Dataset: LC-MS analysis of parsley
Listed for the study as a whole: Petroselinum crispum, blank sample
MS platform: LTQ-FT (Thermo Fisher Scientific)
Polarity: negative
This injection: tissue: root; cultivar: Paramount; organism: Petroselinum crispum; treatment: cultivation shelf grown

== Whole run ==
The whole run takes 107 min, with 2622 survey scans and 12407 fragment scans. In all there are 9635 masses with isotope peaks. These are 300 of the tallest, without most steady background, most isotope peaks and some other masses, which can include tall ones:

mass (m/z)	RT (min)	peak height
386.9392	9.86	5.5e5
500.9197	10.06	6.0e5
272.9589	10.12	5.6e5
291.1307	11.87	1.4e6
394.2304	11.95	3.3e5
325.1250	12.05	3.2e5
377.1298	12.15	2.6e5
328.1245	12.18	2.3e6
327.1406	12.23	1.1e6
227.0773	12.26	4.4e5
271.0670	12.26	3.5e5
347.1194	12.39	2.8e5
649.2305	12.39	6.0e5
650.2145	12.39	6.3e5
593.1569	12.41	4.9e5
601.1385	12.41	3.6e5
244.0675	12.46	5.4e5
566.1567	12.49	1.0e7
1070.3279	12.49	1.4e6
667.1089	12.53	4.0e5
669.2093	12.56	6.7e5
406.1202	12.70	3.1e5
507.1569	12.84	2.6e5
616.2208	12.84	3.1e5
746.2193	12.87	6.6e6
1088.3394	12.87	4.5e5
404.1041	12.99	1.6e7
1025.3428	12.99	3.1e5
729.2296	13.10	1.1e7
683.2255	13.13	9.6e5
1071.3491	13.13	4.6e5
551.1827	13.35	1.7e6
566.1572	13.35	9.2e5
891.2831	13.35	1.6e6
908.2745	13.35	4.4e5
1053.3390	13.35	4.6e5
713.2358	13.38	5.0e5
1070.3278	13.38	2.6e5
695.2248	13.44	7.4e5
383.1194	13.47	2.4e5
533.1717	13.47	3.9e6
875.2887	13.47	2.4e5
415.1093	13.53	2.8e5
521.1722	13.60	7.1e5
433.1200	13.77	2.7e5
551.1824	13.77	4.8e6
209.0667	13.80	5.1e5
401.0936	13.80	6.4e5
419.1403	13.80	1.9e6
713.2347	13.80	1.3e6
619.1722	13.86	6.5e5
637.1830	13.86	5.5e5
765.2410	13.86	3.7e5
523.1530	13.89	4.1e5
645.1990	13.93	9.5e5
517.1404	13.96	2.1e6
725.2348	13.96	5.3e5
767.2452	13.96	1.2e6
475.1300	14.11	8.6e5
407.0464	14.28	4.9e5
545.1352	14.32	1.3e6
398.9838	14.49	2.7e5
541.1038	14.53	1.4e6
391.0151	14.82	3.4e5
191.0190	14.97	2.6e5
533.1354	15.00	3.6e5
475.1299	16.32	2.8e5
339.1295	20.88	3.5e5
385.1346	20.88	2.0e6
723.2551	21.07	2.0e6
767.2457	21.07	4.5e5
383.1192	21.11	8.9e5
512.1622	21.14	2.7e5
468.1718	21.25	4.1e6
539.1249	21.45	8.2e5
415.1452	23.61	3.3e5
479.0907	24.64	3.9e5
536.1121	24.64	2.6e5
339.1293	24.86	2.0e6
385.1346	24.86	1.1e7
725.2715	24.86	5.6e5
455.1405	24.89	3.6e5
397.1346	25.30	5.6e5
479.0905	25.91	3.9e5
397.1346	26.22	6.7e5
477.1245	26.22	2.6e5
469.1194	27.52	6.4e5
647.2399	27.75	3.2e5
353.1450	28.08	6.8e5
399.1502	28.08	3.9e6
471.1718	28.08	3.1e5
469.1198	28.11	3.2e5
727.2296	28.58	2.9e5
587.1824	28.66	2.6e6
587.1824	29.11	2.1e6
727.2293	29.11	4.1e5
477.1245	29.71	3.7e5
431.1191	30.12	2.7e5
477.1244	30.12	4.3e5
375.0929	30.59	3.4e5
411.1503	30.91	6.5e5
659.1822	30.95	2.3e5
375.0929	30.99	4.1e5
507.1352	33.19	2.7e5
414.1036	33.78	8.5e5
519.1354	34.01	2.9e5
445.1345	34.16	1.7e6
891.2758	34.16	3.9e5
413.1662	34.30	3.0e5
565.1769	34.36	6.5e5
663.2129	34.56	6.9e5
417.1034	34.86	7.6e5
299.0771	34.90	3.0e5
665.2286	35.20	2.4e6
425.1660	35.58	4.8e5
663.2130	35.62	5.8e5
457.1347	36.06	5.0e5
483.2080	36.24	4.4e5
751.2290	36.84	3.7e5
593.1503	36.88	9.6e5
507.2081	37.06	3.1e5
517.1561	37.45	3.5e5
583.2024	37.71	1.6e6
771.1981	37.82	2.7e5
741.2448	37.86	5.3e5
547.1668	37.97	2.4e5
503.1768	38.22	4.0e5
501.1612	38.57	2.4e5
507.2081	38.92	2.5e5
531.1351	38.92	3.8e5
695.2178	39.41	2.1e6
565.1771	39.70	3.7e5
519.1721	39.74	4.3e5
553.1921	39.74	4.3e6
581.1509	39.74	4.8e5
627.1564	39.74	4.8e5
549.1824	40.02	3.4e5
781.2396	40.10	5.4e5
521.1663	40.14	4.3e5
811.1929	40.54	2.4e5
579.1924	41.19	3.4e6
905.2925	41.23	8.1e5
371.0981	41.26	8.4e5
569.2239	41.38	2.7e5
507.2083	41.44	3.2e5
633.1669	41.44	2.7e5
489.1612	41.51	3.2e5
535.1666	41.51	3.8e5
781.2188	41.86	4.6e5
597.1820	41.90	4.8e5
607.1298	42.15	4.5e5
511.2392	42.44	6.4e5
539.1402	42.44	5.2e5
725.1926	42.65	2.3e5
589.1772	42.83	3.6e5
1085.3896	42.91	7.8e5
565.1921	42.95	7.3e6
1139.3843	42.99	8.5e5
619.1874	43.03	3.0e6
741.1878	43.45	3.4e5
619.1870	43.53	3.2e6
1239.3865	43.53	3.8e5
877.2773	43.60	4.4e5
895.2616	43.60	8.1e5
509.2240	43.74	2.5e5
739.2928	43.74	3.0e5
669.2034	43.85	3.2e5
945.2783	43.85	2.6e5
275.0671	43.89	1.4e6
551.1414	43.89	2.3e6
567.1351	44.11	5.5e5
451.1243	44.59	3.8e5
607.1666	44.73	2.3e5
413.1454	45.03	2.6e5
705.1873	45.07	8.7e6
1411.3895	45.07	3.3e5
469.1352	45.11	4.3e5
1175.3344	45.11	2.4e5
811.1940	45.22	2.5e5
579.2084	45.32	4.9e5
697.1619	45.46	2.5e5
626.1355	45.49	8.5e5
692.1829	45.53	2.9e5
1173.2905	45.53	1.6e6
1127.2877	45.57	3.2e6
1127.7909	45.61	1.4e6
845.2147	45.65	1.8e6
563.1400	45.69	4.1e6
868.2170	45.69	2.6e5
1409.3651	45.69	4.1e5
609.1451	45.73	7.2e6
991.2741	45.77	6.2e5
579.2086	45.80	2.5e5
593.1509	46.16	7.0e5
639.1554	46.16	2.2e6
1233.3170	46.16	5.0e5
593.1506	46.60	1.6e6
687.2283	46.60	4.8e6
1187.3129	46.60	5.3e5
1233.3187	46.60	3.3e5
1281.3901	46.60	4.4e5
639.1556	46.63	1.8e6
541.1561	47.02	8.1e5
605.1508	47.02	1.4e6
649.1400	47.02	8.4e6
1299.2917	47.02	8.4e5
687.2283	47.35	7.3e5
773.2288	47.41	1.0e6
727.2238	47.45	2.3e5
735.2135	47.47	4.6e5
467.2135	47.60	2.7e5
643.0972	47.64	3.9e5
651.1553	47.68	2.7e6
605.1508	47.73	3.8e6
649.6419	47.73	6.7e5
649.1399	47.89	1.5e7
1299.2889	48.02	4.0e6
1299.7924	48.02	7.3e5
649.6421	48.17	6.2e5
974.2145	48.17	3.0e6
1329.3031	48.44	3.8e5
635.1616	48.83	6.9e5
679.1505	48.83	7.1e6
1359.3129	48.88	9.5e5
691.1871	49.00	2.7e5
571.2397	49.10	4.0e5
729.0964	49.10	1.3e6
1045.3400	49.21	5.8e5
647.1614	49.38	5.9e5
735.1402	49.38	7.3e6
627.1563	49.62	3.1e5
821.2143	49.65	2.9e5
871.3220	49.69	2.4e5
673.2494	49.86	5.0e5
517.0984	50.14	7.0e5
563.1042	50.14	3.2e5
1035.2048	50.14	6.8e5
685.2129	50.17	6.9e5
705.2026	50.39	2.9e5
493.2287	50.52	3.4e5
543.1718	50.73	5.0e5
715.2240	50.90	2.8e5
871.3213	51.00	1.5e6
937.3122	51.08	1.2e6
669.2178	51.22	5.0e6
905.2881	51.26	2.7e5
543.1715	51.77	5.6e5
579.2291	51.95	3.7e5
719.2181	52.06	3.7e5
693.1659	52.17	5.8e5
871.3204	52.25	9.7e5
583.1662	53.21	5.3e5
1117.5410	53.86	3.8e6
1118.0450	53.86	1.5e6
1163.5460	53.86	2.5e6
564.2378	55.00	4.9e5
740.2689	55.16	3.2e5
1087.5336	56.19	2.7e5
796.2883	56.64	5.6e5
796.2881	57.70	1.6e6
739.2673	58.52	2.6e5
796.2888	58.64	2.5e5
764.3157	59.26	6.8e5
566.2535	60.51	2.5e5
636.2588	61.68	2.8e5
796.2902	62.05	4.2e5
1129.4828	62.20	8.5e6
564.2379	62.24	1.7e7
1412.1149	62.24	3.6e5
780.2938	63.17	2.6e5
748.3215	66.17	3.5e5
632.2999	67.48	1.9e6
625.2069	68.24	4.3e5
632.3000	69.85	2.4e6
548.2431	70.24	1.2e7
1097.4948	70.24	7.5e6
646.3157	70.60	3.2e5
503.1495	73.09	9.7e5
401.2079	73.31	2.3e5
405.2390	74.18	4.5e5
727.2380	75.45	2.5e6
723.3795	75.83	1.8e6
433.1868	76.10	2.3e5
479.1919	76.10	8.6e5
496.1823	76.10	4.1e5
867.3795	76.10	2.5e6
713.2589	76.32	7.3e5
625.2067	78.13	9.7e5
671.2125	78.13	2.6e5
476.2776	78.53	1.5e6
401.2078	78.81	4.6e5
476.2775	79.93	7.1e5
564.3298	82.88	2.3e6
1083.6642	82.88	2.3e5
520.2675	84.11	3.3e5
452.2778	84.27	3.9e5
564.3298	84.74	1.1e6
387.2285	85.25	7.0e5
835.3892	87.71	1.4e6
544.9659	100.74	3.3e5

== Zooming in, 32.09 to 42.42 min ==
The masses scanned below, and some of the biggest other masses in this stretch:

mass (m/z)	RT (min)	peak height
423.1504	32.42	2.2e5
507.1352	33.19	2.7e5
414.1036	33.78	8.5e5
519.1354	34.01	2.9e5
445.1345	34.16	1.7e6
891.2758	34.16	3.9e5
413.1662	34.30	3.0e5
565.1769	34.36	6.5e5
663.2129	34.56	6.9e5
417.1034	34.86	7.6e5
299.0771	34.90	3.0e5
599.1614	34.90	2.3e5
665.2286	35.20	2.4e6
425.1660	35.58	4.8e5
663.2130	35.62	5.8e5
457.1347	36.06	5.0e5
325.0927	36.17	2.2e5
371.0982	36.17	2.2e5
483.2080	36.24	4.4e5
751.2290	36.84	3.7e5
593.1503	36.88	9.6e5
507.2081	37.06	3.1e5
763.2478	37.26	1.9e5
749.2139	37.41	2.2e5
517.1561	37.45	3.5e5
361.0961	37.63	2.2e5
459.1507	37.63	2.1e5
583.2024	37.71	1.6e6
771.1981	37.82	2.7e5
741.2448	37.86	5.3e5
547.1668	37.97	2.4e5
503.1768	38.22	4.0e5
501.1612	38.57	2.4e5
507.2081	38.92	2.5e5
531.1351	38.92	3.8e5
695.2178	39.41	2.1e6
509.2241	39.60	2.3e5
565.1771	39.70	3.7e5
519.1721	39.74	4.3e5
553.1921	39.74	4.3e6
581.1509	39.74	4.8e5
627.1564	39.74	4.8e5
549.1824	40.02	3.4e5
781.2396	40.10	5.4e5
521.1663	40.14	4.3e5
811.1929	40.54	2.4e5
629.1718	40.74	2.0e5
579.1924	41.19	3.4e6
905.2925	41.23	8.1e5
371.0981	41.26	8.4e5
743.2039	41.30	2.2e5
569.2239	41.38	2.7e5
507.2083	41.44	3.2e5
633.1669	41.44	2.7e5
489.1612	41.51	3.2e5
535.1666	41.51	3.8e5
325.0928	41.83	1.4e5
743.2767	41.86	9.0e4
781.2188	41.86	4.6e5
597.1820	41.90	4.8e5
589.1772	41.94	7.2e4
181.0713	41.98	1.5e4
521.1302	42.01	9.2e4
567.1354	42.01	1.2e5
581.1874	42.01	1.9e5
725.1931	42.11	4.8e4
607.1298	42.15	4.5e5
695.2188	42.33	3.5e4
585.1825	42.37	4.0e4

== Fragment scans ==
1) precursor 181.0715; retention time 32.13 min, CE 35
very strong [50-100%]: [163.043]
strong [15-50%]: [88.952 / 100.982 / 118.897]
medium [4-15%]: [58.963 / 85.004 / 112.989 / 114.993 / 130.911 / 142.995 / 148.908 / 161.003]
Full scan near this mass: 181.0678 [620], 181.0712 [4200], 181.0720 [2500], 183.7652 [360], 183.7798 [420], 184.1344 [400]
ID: Best ion formula, uncertain: C6H13O6-. Much of the strong signal is not assigned to this ion.

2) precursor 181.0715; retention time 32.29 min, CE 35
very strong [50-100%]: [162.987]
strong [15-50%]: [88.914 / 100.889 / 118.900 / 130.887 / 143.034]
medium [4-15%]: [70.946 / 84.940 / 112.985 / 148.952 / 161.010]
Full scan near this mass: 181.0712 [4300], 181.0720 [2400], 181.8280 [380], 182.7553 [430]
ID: Best ion formula, uncertain: C6H13O6-. Much of the strong signal is not assigned to this ion.

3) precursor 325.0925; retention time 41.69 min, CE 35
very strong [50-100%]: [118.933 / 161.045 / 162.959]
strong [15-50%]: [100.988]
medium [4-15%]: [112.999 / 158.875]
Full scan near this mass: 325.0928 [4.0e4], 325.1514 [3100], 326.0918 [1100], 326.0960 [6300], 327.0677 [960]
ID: Best ion formula, uncertain: C15H17O8-. Much of the strong signal is not assigned to this ion.

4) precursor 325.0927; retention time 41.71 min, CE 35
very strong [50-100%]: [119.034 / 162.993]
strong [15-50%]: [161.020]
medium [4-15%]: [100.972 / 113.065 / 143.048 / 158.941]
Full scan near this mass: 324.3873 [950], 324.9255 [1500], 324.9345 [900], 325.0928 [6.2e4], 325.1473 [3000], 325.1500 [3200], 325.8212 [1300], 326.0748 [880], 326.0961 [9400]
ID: Best ion formula, uncertain: C15H17O8-. A better scan would help confirm this. Much of the strong signal is not assigned to this ion.

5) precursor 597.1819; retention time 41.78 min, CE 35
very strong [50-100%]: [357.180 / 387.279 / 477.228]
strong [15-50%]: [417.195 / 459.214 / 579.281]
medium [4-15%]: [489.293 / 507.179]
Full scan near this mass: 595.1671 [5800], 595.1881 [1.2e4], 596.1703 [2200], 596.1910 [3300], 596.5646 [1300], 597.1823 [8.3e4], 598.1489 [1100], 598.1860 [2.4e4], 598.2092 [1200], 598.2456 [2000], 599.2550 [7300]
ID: Best ion formula, uncertain: C27H33O15-. A better scan would help confirm this. Much of the strong signal is not assigned to this ion.

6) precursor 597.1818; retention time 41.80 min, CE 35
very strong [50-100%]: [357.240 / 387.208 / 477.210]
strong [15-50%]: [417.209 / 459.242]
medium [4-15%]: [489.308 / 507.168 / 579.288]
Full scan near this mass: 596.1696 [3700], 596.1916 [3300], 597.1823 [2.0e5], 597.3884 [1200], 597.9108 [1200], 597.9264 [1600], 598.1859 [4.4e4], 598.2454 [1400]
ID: Best ion formula, uncertain: C27H33O15-. A better scan would help confirm this. Much of the strong signal is not assigned to this ion.

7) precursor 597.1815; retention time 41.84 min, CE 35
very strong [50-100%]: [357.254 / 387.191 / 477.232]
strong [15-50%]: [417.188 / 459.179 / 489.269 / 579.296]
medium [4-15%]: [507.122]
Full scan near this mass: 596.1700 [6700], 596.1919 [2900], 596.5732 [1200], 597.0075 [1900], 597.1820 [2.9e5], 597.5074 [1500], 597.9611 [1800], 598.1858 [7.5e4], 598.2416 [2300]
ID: Best ion formula, uncertain: C27H33O15-. A better scan would help confirm this. Much of the strong signal is not assigned to this ion.

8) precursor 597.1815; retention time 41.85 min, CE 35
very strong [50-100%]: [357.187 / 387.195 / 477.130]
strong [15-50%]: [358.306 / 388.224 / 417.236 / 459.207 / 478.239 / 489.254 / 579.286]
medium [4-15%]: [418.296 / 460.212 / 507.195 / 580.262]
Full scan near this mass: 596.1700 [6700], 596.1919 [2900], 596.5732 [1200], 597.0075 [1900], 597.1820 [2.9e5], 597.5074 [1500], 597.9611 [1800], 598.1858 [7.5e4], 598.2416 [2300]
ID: Best ion formula, uncertain: C27H33O15-. A better scan would help confirm this. Much of the strong signal is not assigned to this ion.

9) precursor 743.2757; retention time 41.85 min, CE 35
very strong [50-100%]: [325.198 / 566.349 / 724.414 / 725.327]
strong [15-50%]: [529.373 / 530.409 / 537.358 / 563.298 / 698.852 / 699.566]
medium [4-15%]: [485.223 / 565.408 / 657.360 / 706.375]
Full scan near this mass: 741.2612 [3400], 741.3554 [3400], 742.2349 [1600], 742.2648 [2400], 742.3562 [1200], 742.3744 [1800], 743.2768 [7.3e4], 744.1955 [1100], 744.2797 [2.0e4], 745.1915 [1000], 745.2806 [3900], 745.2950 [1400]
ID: Best ion formula, uncertain: C34H47O18-. A better scan would help confirm this. Much of the strong signal is not assigned to this ion.

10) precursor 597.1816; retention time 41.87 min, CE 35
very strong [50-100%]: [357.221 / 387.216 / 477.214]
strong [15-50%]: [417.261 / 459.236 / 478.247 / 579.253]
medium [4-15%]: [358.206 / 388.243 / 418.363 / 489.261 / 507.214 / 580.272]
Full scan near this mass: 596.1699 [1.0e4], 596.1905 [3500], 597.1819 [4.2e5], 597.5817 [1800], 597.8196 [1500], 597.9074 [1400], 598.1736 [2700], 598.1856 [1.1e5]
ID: Best ion formula, uncertain: C27H33O15-. A better scan would help confirm this.

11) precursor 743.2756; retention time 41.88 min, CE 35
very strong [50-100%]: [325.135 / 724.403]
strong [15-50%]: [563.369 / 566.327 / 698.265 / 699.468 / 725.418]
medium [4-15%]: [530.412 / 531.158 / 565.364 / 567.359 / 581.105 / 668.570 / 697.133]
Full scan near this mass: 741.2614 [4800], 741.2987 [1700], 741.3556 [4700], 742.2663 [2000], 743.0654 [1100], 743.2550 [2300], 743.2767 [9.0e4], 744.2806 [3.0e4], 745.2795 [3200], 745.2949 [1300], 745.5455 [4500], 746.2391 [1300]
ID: Best ion formula, uncertain: C34H47O18-. A better scan would help confirm this. Much of the strong signal is not assigned to this ion.

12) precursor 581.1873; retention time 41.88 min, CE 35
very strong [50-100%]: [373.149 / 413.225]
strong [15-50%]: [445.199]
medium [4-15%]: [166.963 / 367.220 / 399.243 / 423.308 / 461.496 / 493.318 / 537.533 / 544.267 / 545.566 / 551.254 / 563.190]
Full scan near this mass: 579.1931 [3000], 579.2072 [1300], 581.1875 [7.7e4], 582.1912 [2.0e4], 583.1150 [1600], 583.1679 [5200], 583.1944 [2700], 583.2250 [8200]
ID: Best ion formula, uncertain: C27H33O14-. Much of the strong signal is not assigned to this ion.

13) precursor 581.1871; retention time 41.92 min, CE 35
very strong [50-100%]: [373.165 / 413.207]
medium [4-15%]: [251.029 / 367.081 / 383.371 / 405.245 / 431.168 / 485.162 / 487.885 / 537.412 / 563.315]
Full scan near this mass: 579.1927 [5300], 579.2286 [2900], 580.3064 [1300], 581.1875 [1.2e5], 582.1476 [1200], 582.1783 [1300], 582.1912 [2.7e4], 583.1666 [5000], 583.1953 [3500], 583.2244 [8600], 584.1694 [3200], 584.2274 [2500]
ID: Best ion formula, uncertain: C27H33O14-. A better scan would help confirm this.
Peak formulas, by exact mass: 373.165 C21H25O6-

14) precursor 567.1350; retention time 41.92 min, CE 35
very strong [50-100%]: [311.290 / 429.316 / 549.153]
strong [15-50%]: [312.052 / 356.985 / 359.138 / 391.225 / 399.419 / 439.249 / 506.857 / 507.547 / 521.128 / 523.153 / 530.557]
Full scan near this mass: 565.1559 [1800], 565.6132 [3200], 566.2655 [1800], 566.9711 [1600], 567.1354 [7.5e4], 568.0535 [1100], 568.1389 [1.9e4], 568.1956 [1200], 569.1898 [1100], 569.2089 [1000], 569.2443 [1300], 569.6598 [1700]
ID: Best ion formula, uncertain: C25H27O15-. Much of the strong signal is not assigned to this ion.

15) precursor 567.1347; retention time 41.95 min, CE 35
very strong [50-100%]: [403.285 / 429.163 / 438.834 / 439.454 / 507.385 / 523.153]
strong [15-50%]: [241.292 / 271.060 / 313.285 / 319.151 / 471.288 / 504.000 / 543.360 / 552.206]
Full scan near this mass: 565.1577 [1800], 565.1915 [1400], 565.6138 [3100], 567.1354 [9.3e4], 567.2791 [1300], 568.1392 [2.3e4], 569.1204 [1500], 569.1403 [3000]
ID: Best ion formula, uncertain: C25H27O15-. Another ion of the same compound would help confirm this. Much of the strong signal is not assigned to this ion.

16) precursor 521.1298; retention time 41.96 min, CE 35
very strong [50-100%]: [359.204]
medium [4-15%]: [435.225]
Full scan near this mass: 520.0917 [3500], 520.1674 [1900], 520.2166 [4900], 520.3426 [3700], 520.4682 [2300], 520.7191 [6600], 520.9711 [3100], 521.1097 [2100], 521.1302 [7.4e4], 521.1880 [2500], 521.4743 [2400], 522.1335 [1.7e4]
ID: Appears at about the same time as scan 14, which has this ion among its fragments, so it may be a piece formed before the scan. Without that clue: Best ion formula, uncertain: C24H25O13-. Another ion of the same compound would help confirm this. Much of the strong signal is not assigned to this ion.

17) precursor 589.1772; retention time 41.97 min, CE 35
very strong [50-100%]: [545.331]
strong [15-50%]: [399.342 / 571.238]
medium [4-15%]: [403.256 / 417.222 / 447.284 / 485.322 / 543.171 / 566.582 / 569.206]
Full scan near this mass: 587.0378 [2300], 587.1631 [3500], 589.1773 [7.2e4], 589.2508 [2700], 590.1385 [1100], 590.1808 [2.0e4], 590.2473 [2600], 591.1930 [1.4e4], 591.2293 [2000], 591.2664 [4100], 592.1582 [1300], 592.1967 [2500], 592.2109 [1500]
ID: Best ion formula, uncertain: C25H33O16-. Much of the strong signal is not assigned to this ion.

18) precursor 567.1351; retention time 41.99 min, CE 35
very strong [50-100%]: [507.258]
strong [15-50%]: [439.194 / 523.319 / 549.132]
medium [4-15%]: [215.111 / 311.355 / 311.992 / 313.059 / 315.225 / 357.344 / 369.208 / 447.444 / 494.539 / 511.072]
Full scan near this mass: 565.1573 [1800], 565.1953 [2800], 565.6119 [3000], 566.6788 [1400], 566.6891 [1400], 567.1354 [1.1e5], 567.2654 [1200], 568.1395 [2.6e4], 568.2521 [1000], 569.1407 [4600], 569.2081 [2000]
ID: Best ion formula, uncertain: C25H27O15-. Much of the strong signal is not assigned to this ion.

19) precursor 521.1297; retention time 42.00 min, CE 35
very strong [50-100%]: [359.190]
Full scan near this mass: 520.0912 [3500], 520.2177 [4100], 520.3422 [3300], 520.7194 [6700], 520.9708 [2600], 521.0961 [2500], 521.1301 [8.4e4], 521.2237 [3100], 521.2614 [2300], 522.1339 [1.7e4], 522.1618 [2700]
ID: Comes out with scan 14, which has this ion among its fragments, so it may be a piece formed before the scan. From this scan alone: Best ion formula, uncertain: C24H25O13-. Another ion of the same compound would help confirm this. Much of the strong signal is not assigned to this ion.

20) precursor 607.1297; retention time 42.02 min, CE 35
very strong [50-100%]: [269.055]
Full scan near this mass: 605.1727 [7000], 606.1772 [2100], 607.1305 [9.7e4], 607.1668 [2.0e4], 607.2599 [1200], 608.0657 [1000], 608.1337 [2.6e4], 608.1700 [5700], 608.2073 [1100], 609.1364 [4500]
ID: Best ion formula, uncertain: C27H27O16-. A better scan would help confirm this. Much of the strong signal is not assigned to this ion.

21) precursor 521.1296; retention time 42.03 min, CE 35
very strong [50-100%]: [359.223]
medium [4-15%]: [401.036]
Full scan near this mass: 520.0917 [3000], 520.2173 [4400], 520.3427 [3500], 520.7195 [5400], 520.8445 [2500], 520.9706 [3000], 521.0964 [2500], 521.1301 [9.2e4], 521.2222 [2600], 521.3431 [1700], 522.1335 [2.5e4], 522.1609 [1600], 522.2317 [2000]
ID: Elutes with scan 14, whose fragments include this mass, so it may be a piece broken off in the ion source. Without that clue: Best ion formula, uncertain: C24H25O13-. Much of the strong signal is not assigned to this ion.

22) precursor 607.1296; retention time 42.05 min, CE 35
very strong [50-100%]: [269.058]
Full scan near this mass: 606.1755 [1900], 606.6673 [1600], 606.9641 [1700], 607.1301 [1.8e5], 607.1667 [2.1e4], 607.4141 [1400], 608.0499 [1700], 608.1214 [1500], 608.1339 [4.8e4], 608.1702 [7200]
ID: Best ion formula, uncertain: C27H27O16-. A better scan would help confirm this. Much of the strong signal is not assigned to this ion.

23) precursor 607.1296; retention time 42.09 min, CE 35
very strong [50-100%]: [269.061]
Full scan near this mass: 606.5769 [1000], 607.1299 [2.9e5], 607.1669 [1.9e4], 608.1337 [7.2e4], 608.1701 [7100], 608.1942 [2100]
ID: Best ion formula, uncertain: C27H27O16-. A better scan would help confirm this.

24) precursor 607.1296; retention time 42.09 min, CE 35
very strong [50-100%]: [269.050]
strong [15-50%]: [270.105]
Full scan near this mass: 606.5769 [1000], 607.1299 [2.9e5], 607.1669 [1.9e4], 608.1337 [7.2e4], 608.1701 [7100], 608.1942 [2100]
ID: Best ion formula, uncertain: C27H27O16-. A better scan would help confirm this.

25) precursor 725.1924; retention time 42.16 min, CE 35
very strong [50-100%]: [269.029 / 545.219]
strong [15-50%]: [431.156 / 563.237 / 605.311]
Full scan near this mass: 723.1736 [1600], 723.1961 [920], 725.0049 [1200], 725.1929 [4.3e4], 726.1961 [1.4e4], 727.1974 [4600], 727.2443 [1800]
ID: Best ion formula, uncertain: C32H37O19-. A better scan would help confirm this. Much of the strong signal is not assigned to this ion.

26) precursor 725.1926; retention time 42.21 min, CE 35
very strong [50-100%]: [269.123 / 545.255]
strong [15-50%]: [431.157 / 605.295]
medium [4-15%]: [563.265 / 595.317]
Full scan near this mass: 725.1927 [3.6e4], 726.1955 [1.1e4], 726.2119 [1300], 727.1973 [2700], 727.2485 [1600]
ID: Best ion formula, uncertain: C32H37O19-. A better scan would help confirm this. Much of the strong signal is not assigned to this ion.

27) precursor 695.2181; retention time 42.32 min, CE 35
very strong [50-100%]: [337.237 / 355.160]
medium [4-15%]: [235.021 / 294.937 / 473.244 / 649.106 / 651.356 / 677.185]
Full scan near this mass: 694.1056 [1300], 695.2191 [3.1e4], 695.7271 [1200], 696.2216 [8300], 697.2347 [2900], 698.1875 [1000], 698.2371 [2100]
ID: Best ion formula, uncertain: C32H39O17-. A better scan would help confirm this.
Peak formulas, by exact mass: 355.160 C14H27O10-; 337.237 C20H33O4-

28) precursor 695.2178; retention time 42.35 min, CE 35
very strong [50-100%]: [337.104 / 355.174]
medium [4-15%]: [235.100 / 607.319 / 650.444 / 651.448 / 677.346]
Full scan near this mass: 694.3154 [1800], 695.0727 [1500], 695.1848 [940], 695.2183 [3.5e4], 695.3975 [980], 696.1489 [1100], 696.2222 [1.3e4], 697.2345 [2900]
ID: Best ion formula, uncertain: C32H39O17-.

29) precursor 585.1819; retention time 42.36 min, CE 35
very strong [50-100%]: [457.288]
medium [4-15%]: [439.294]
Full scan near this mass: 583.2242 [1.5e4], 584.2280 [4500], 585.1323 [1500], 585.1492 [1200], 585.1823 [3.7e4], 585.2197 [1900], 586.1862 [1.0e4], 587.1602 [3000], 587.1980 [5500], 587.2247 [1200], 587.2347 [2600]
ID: Best ion formula, uncertain: C26H33O15-. Much of the strong signal is not assigned to this ion.

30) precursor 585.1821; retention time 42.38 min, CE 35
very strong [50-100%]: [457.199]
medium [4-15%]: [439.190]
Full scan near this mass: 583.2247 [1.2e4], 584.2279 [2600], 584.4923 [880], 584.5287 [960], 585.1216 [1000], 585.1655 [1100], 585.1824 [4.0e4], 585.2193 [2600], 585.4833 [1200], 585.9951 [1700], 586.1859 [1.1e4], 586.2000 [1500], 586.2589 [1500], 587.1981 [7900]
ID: Best ion formula, uncertain: C26H33O15-. A better scan would help confirm this. Much of the strong signal is not assigned to this ion.

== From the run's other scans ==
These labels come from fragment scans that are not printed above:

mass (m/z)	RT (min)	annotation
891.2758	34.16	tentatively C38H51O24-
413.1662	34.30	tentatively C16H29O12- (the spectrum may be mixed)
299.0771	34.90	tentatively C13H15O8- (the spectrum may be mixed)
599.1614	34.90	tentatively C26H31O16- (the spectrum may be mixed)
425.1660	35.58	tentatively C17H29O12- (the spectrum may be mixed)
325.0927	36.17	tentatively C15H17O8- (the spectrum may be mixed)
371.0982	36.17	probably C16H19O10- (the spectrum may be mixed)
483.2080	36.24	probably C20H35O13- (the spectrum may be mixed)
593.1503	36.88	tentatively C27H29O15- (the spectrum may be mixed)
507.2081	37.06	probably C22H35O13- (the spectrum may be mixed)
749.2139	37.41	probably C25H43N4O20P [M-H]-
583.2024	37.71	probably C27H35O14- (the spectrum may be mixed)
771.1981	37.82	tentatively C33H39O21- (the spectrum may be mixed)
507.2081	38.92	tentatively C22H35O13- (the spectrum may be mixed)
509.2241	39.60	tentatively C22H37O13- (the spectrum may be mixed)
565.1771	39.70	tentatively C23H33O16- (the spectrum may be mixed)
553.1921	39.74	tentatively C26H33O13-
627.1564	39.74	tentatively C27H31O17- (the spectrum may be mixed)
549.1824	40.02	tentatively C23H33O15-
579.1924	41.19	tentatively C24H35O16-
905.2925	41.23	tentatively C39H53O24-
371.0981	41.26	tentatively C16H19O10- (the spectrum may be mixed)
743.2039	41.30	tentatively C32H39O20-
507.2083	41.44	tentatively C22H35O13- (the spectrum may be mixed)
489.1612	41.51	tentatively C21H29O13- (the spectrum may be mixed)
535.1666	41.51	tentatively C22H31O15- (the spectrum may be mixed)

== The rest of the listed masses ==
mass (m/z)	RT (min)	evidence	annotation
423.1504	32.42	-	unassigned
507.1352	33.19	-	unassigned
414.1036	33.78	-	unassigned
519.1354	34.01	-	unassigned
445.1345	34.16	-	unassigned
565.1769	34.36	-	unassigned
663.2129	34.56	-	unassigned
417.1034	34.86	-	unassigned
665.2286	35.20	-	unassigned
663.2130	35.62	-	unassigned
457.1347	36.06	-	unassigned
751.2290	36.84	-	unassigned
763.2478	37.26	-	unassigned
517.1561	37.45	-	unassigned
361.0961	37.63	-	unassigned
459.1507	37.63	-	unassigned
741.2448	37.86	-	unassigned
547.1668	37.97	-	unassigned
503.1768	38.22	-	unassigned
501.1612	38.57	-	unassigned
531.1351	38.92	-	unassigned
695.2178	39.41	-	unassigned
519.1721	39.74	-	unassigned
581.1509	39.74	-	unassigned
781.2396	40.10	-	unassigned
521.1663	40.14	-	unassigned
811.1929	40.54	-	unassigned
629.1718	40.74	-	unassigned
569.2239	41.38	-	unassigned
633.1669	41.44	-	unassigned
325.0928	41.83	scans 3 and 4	tentatively C15H17O8- (the spectrum may be mixed)
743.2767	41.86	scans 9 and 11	tentatively C34H47O18- (the spectrum may be mixed)
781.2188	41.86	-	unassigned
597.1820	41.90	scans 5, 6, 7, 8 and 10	tentatively C27H33O15- (the spectrum may be mixed)
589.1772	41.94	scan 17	tentatively C25H33O16- (the spectrum may be mixed)
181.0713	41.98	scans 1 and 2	tentatively C6H13O6- (the spectrum may be mixed)
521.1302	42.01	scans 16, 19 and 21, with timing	C24H25O13-, probably an in-source fragment of the molecule that gives 567.1354 (tentatively C25H27O15-)
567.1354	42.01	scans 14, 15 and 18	tentatively C25H27O15- (the spectrum may be mixed)
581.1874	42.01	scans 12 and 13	tentatively C27H33O14- (the spectrum may be mixed)
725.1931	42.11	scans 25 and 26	tentatively C32H37O19- (the spectrum may be mixed)
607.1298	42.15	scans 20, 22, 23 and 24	tentatively C27H27O16- (the spectrum may be mixed)
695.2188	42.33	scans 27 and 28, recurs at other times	tentatively C32H39O17- (perhaps background, or a peak's tail)
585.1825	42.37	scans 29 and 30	tentatively C26H33O15- (the spectrum may be mixed)